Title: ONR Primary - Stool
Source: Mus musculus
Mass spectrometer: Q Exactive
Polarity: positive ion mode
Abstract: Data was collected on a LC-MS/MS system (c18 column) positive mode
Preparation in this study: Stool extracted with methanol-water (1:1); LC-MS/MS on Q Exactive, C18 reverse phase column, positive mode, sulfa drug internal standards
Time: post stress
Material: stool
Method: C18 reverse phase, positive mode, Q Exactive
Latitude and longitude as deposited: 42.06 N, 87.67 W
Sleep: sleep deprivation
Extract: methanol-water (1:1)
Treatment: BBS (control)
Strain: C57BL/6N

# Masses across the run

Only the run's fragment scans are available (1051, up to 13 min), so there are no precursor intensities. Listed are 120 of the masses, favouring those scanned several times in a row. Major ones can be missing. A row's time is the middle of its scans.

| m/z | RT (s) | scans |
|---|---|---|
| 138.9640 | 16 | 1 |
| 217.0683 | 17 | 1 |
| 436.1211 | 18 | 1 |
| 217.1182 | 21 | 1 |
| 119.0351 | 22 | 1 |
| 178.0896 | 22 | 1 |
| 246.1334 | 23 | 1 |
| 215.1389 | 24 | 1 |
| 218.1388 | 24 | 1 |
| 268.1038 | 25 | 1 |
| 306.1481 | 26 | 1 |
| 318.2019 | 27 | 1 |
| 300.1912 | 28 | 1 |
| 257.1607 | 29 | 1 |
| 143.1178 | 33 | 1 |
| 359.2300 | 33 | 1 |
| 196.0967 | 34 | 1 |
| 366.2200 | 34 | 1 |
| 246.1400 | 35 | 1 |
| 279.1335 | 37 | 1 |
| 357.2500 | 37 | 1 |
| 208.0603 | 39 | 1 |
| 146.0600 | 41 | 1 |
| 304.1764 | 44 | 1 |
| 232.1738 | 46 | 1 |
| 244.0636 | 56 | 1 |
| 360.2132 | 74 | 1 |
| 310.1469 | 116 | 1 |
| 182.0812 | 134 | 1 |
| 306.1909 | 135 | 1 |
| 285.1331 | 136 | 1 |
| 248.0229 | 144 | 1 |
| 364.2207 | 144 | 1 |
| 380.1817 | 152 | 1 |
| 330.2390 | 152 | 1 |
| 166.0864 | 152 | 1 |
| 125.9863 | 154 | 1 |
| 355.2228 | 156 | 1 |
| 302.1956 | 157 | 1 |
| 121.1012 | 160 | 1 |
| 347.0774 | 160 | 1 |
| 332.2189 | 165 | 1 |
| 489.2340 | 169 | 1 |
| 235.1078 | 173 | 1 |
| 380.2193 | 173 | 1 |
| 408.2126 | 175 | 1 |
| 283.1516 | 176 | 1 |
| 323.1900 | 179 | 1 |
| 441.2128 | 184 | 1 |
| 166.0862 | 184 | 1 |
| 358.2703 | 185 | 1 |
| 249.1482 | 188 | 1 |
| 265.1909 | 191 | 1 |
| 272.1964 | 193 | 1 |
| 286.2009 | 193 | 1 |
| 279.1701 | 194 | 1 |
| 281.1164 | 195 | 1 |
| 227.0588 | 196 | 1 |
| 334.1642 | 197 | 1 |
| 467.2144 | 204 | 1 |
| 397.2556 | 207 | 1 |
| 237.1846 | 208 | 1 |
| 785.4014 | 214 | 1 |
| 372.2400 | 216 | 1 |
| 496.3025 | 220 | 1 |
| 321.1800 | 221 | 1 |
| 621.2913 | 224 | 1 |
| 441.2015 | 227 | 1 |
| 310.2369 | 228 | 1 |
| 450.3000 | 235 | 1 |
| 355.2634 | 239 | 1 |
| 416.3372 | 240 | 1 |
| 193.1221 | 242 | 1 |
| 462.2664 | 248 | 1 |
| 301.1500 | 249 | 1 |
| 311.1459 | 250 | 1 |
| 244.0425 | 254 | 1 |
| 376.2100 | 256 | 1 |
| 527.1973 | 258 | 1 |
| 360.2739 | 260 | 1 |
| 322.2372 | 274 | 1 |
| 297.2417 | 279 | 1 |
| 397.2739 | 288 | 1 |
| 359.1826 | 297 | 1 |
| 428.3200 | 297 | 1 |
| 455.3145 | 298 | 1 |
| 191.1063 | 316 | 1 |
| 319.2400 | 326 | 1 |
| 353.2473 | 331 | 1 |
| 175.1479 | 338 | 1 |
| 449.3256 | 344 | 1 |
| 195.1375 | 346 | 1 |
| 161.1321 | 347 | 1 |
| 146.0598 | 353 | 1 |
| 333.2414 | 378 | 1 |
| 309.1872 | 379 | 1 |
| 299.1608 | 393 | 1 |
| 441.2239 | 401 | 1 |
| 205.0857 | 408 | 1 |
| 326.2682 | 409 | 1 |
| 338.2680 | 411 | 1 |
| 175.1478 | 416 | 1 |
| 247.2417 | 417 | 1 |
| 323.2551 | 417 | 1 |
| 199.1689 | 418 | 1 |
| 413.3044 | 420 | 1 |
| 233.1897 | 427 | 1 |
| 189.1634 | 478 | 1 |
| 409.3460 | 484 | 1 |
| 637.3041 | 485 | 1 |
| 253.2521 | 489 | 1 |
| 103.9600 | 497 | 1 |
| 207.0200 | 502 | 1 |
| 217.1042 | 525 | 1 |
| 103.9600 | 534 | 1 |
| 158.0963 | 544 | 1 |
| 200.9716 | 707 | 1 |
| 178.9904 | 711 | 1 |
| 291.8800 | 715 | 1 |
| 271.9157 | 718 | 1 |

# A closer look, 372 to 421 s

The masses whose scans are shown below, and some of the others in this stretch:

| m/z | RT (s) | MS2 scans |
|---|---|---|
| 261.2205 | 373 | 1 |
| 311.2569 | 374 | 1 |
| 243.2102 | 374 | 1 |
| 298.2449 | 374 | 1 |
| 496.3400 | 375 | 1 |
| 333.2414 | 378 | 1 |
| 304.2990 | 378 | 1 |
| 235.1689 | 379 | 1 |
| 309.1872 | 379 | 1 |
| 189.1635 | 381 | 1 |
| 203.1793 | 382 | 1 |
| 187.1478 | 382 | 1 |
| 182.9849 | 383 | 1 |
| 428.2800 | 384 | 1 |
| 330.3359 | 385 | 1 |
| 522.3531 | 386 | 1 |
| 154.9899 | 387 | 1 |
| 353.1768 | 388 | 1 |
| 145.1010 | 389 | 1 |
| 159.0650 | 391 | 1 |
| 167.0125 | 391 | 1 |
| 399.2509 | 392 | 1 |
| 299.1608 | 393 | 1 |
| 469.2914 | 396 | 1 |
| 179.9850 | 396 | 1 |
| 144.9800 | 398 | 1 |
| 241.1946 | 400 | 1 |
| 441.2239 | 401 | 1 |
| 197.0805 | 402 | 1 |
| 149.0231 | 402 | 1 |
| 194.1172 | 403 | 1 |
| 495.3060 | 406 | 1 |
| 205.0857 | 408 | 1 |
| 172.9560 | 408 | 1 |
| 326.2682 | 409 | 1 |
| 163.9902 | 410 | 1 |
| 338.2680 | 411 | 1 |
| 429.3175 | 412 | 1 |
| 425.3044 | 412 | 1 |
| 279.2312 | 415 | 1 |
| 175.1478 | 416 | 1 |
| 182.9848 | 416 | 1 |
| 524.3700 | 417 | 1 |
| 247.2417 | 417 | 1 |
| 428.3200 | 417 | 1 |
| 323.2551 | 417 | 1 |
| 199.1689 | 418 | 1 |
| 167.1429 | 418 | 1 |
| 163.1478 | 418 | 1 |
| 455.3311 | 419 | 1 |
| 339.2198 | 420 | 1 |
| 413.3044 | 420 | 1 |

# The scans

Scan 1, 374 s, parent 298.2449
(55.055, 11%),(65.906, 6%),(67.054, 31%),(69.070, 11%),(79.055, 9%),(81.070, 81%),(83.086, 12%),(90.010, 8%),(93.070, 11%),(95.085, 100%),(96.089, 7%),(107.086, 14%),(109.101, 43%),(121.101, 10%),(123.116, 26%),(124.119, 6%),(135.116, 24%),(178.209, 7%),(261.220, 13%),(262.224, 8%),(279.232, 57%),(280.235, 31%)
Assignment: Ion formula probably C18H33O3+. The selected precursor is its M+1 isotope peak.

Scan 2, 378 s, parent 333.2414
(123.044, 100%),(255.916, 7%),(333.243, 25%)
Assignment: Tentatively the lipid FA 18:2;O methyl ester (C19H34O3, [M+Na]+). This ion alone may not settle the call.
Fragment ions:
123.044: C7H7O2+
333.243: precursor

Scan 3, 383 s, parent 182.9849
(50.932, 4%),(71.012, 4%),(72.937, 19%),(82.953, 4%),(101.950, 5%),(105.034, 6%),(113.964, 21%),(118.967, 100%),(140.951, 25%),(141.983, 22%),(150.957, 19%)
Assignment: Reads as inorganic or metal-containing ion.

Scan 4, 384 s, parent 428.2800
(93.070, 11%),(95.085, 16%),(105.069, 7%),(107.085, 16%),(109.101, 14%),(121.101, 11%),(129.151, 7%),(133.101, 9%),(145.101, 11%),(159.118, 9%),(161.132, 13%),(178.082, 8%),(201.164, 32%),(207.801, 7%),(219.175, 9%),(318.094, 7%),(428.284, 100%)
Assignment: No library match. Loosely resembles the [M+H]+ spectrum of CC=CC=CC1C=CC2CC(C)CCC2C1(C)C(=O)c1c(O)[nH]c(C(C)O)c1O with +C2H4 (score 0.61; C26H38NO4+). Ranked ion formulas (unconfirmed): C26H38NO4+, score 0.58. If right, neutral C26H37NO4, [M+H]+. If C26H38NO4+: peaks explained: 219.175 C15H23O+, 201.164 C15H21+, 161.132 C12H17+, 145.101 C11H13+, 133.101 C10H13+, 121.101 C9H13+, 109.101 C8H13+, 107.085 C8H11+, 105.069 C8H9+, 95.085 C7H11+, 93.070 C7H9+.

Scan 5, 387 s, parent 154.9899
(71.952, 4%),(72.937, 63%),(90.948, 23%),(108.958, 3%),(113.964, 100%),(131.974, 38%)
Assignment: Reads as inorganic or metal-containing ion.

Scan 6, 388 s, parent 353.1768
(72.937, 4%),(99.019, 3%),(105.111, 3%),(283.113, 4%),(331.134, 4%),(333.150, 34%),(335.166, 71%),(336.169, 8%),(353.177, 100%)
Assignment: Ion formula C20H22FN4O+; adduct and structure open. A better scan would help confirm this.
Fragment ions:
335.166: C20H20FN4+ loss of H2O
353.177: precursor

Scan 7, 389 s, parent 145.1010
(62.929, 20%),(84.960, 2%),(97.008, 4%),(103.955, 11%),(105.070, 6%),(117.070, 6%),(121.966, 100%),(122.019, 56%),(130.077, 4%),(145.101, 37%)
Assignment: Ion formula probably C11H13+. Possibly formed in the source. Much of the strong signal is not assigned to this ion.

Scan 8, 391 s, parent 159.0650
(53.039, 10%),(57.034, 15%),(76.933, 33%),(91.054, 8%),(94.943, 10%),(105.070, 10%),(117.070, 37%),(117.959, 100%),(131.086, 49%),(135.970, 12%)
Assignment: Reads as inorganic or metal-containing ion. A better scan would help confirm this.

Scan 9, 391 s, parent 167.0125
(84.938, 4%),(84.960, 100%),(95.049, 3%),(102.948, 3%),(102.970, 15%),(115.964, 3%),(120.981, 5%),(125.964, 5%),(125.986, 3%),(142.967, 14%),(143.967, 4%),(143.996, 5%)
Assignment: Reads as inorganic or metal-containing ion.

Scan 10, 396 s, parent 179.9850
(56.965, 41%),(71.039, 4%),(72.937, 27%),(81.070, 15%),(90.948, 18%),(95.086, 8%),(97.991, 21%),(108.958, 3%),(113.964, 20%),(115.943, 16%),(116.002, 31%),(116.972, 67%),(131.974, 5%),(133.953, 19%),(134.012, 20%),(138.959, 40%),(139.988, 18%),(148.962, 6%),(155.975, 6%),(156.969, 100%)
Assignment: Likely iron adduct ion: FeC5H6N3O+.

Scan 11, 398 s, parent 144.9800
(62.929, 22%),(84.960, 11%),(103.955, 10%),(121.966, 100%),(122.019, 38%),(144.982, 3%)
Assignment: Reads as inorganic or metal-containing ion.

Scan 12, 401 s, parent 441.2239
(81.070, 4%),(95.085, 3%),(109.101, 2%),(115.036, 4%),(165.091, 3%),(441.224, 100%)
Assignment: Ion formula probably C24H34NaO6+.
Fragment ions:
81.070: C6H9+
95.085: C7H11+
109.101: C8H13+
115.036: C3H8NaO3+
165.091: C10H13O2+
441.224: precursor

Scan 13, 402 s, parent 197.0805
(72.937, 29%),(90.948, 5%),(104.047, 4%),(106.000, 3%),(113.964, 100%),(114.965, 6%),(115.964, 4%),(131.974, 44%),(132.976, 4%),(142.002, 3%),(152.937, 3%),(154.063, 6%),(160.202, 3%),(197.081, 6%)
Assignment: Ion formula probably C10H13O4+. A better scan would help confirm this. Much of the strong signal is not assigned to this ion.

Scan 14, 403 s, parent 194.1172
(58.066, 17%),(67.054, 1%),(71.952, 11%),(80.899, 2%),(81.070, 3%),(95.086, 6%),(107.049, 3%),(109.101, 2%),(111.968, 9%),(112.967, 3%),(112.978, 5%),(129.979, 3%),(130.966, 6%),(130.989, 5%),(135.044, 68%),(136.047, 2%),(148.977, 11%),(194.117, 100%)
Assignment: C11H16NO2+; most likely C11H16NO2 as [M]+. No structure assigned.
Ranked candidates for C11H16NO2 [M]+:
(4-carboxyphenyl)methyl-trimethylazanium, C[N+](C)(C)Cc1ccc(C(=O)O)cc1 0.48
(3-carboxyphenyl)methyl-trimethylazanium, C[N+](C)(C)Cc1cccc(C(=O)O)c1 0.03
not listed 0.49
Fragment ions:
58.066: C3H8N+
81.070: C6H9+
95.086: C7H11+ loss of C4H5NO2
135.044: C8H7O2+ loss of C3H9N
194.117: precursor

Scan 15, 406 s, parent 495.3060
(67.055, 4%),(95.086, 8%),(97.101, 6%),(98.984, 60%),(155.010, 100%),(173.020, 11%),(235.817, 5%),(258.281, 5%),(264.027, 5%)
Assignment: C24H48O8P+; most likely C24H47O8P as [M+H]+. No structure assigned. Class: Glycerophospholipids.
Fragment ions:
67.055: C5H7+
95.086: C7H11+
97.101: C7H13+
98.984: H4O4P+
155.010: C3H8O5P+
173.020: C3H10O6P+

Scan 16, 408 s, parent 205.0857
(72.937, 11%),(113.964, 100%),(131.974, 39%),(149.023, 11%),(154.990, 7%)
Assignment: Ion formula C12H13O3+; adduct and structure open. A better scan would help confirm this. Much of the strong signal is not assigned to this ion.

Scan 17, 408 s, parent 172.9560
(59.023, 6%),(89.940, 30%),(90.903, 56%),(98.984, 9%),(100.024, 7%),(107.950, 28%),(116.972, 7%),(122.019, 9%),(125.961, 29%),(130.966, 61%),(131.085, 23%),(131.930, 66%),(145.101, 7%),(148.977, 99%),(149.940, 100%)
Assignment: Reads as inorganic or metal-containing ion.

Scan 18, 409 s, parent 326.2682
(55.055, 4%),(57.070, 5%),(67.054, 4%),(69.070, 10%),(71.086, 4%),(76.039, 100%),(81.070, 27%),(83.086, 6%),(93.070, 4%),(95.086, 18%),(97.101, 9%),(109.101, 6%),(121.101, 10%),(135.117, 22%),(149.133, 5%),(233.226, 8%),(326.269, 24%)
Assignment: Probably FA 17:1 amide of glycine, C19H35NO3, as [M+H]+.
Fragment ions:
55.055: C4H7+
57.070: C4H9+
69.070: C5H9+
71.086: C5H11+
76.039: C2H6NO2+
81.070: C6H9+
83.086: C6H11+
95.086: C7H11+
97.101: C7H13+
109.101: C8H13+
121.101: C9H13+
135.117: C10H15+
149.133: C11H17+
233.226: C17H29+ loss of C2H7NO3
326.269: precursor

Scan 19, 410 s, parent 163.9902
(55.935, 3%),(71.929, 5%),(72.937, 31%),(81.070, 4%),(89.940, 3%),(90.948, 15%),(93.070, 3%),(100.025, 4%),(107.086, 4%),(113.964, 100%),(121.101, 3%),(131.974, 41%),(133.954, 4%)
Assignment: Reads as inorganic or metal-containing ion.

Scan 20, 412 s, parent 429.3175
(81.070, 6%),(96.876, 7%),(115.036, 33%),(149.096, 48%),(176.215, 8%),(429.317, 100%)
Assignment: Ion formula probably C22H46NaO6+. A better scan would help confirm this.
Fragment ions:
81.070: C6H9+
115.036: C3H8NaO3+
149.096: C10H13O+
429.317: precursor

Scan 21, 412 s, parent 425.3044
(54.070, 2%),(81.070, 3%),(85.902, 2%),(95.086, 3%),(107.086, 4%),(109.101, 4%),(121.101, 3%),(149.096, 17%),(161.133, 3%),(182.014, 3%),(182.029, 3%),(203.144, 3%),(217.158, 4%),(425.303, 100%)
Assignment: C28H41O3+; most likely C28H40O3 as [M+H]+. No structure assigned.
Ranked candidates for C28H40O3 [M+H]+:
CC1=C2CCC3(C)C(C(=O)C=C4C5CC(C)(C(=O)O)CCC5(C)CCC43C)C2(C)CC1 0.06
CC1(C(=O)O)CCC2(C)CCC3(C)C(=CCC4C5(C)CCC(=O)C=C5CCC43C)C2C1 0.06
not listed 0.88
Fragment ions:
81.070: C6H9+
95.086: C7H11+
107.086: C8H11+
109.101: C8H13+
121.101: C9H13+
149.096: C10H13O+
161.133: C12H17+
203.144: C14H19O+
217.158: C15H21O+
425.303: precursor

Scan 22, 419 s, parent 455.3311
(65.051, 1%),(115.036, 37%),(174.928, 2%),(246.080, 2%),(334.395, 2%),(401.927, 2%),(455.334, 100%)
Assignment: Ion formula probably C24H48NaO6+. A better scan would help confirm this.
Fragment ions:
115.036: C3H8NaO3+
455.334: precursor

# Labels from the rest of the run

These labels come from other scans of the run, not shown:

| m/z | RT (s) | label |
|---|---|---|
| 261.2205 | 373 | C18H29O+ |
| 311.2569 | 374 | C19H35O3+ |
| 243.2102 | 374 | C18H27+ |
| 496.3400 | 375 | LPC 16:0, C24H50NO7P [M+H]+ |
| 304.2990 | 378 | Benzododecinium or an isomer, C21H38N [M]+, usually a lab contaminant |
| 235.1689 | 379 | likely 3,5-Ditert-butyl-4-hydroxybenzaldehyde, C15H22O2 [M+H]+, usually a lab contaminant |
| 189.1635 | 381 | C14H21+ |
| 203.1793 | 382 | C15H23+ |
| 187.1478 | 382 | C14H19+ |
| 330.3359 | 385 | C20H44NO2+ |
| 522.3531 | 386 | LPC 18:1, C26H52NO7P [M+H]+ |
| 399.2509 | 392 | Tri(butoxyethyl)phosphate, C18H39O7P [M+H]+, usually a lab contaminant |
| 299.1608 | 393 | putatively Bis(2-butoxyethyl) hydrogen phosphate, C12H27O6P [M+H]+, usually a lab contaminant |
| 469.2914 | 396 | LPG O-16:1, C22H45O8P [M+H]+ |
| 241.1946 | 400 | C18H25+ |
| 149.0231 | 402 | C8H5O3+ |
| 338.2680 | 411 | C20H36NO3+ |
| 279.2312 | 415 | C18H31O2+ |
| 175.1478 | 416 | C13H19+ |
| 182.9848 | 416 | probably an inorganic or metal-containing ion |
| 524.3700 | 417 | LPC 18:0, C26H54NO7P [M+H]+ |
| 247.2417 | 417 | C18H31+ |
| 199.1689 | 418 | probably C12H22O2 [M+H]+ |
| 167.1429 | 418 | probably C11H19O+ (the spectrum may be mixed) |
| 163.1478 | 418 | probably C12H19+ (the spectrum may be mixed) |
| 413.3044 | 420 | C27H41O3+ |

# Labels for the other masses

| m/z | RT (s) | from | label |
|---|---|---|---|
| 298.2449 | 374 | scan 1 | perhaps an isotope peak of C18H33O3+ |
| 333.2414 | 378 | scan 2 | tentatively FA 18:2;O methyl ester, C19H34O3 [M+Na]+ |
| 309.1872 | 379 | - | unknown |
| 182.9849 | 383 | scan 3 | probably an inorganic or metal-containing ion |
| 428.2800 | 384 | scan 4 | unknown |
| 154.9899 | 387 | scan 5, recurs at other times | probably an inorganic or metal-containing ion (perhaps background, or a peak's tail) |
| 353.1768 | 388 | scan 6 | probably C20H22FN4O+ |
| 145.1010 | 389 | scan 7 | tentatively C11H13+ (the spectrum may be mixed) |
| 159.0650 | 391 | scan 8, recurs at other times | probably an inorganic or metal-containing ion (perhaps background, or a peak's tail) |
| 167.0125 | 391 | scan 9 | probably an inorganic or metal-containing ion |
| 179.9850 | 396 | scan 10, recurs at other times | probably an iron adduct ion (perhaps background, or a peak's tail) |
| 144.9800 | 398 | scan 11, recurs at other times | probably an inorganic or metal-containing ion (perhaps background, or a peak's tail) |
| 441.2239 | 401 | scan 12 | tentatively C24H34NaO6+ |
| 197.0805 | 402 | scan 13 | tentatively C10H13O4+ (the spectrum may be mixed) |
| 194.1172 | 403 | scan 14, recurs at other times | probably C11H16NO2 [M]+ (perhaps background, or a peak's tail) |
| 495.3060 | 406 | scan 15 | probably C24H47O8P [M+H]+ |
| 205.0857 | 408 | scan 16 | probably C12H13O3+ (the spectrum may be mixed) |
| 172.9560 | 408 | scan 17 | probably an inorganic or metal-containing ion |
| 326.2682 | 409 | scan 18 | likely FA 17:1 amide of glycine, C19H35NO3 [M+H]+ |
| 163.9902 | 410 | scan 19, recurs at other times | probably an inorganic or metal-containing ion (perhaps background, or a peak's tail) |
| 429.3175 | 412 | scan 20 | tentatively C22H46NaO6+ |
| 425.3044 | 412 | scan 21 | probably C28H40O3 [M+H]+ |
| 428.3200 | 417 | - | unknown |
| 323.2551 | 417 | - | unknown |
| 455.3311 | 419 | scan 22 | tentatively C24H48NaO6+ |
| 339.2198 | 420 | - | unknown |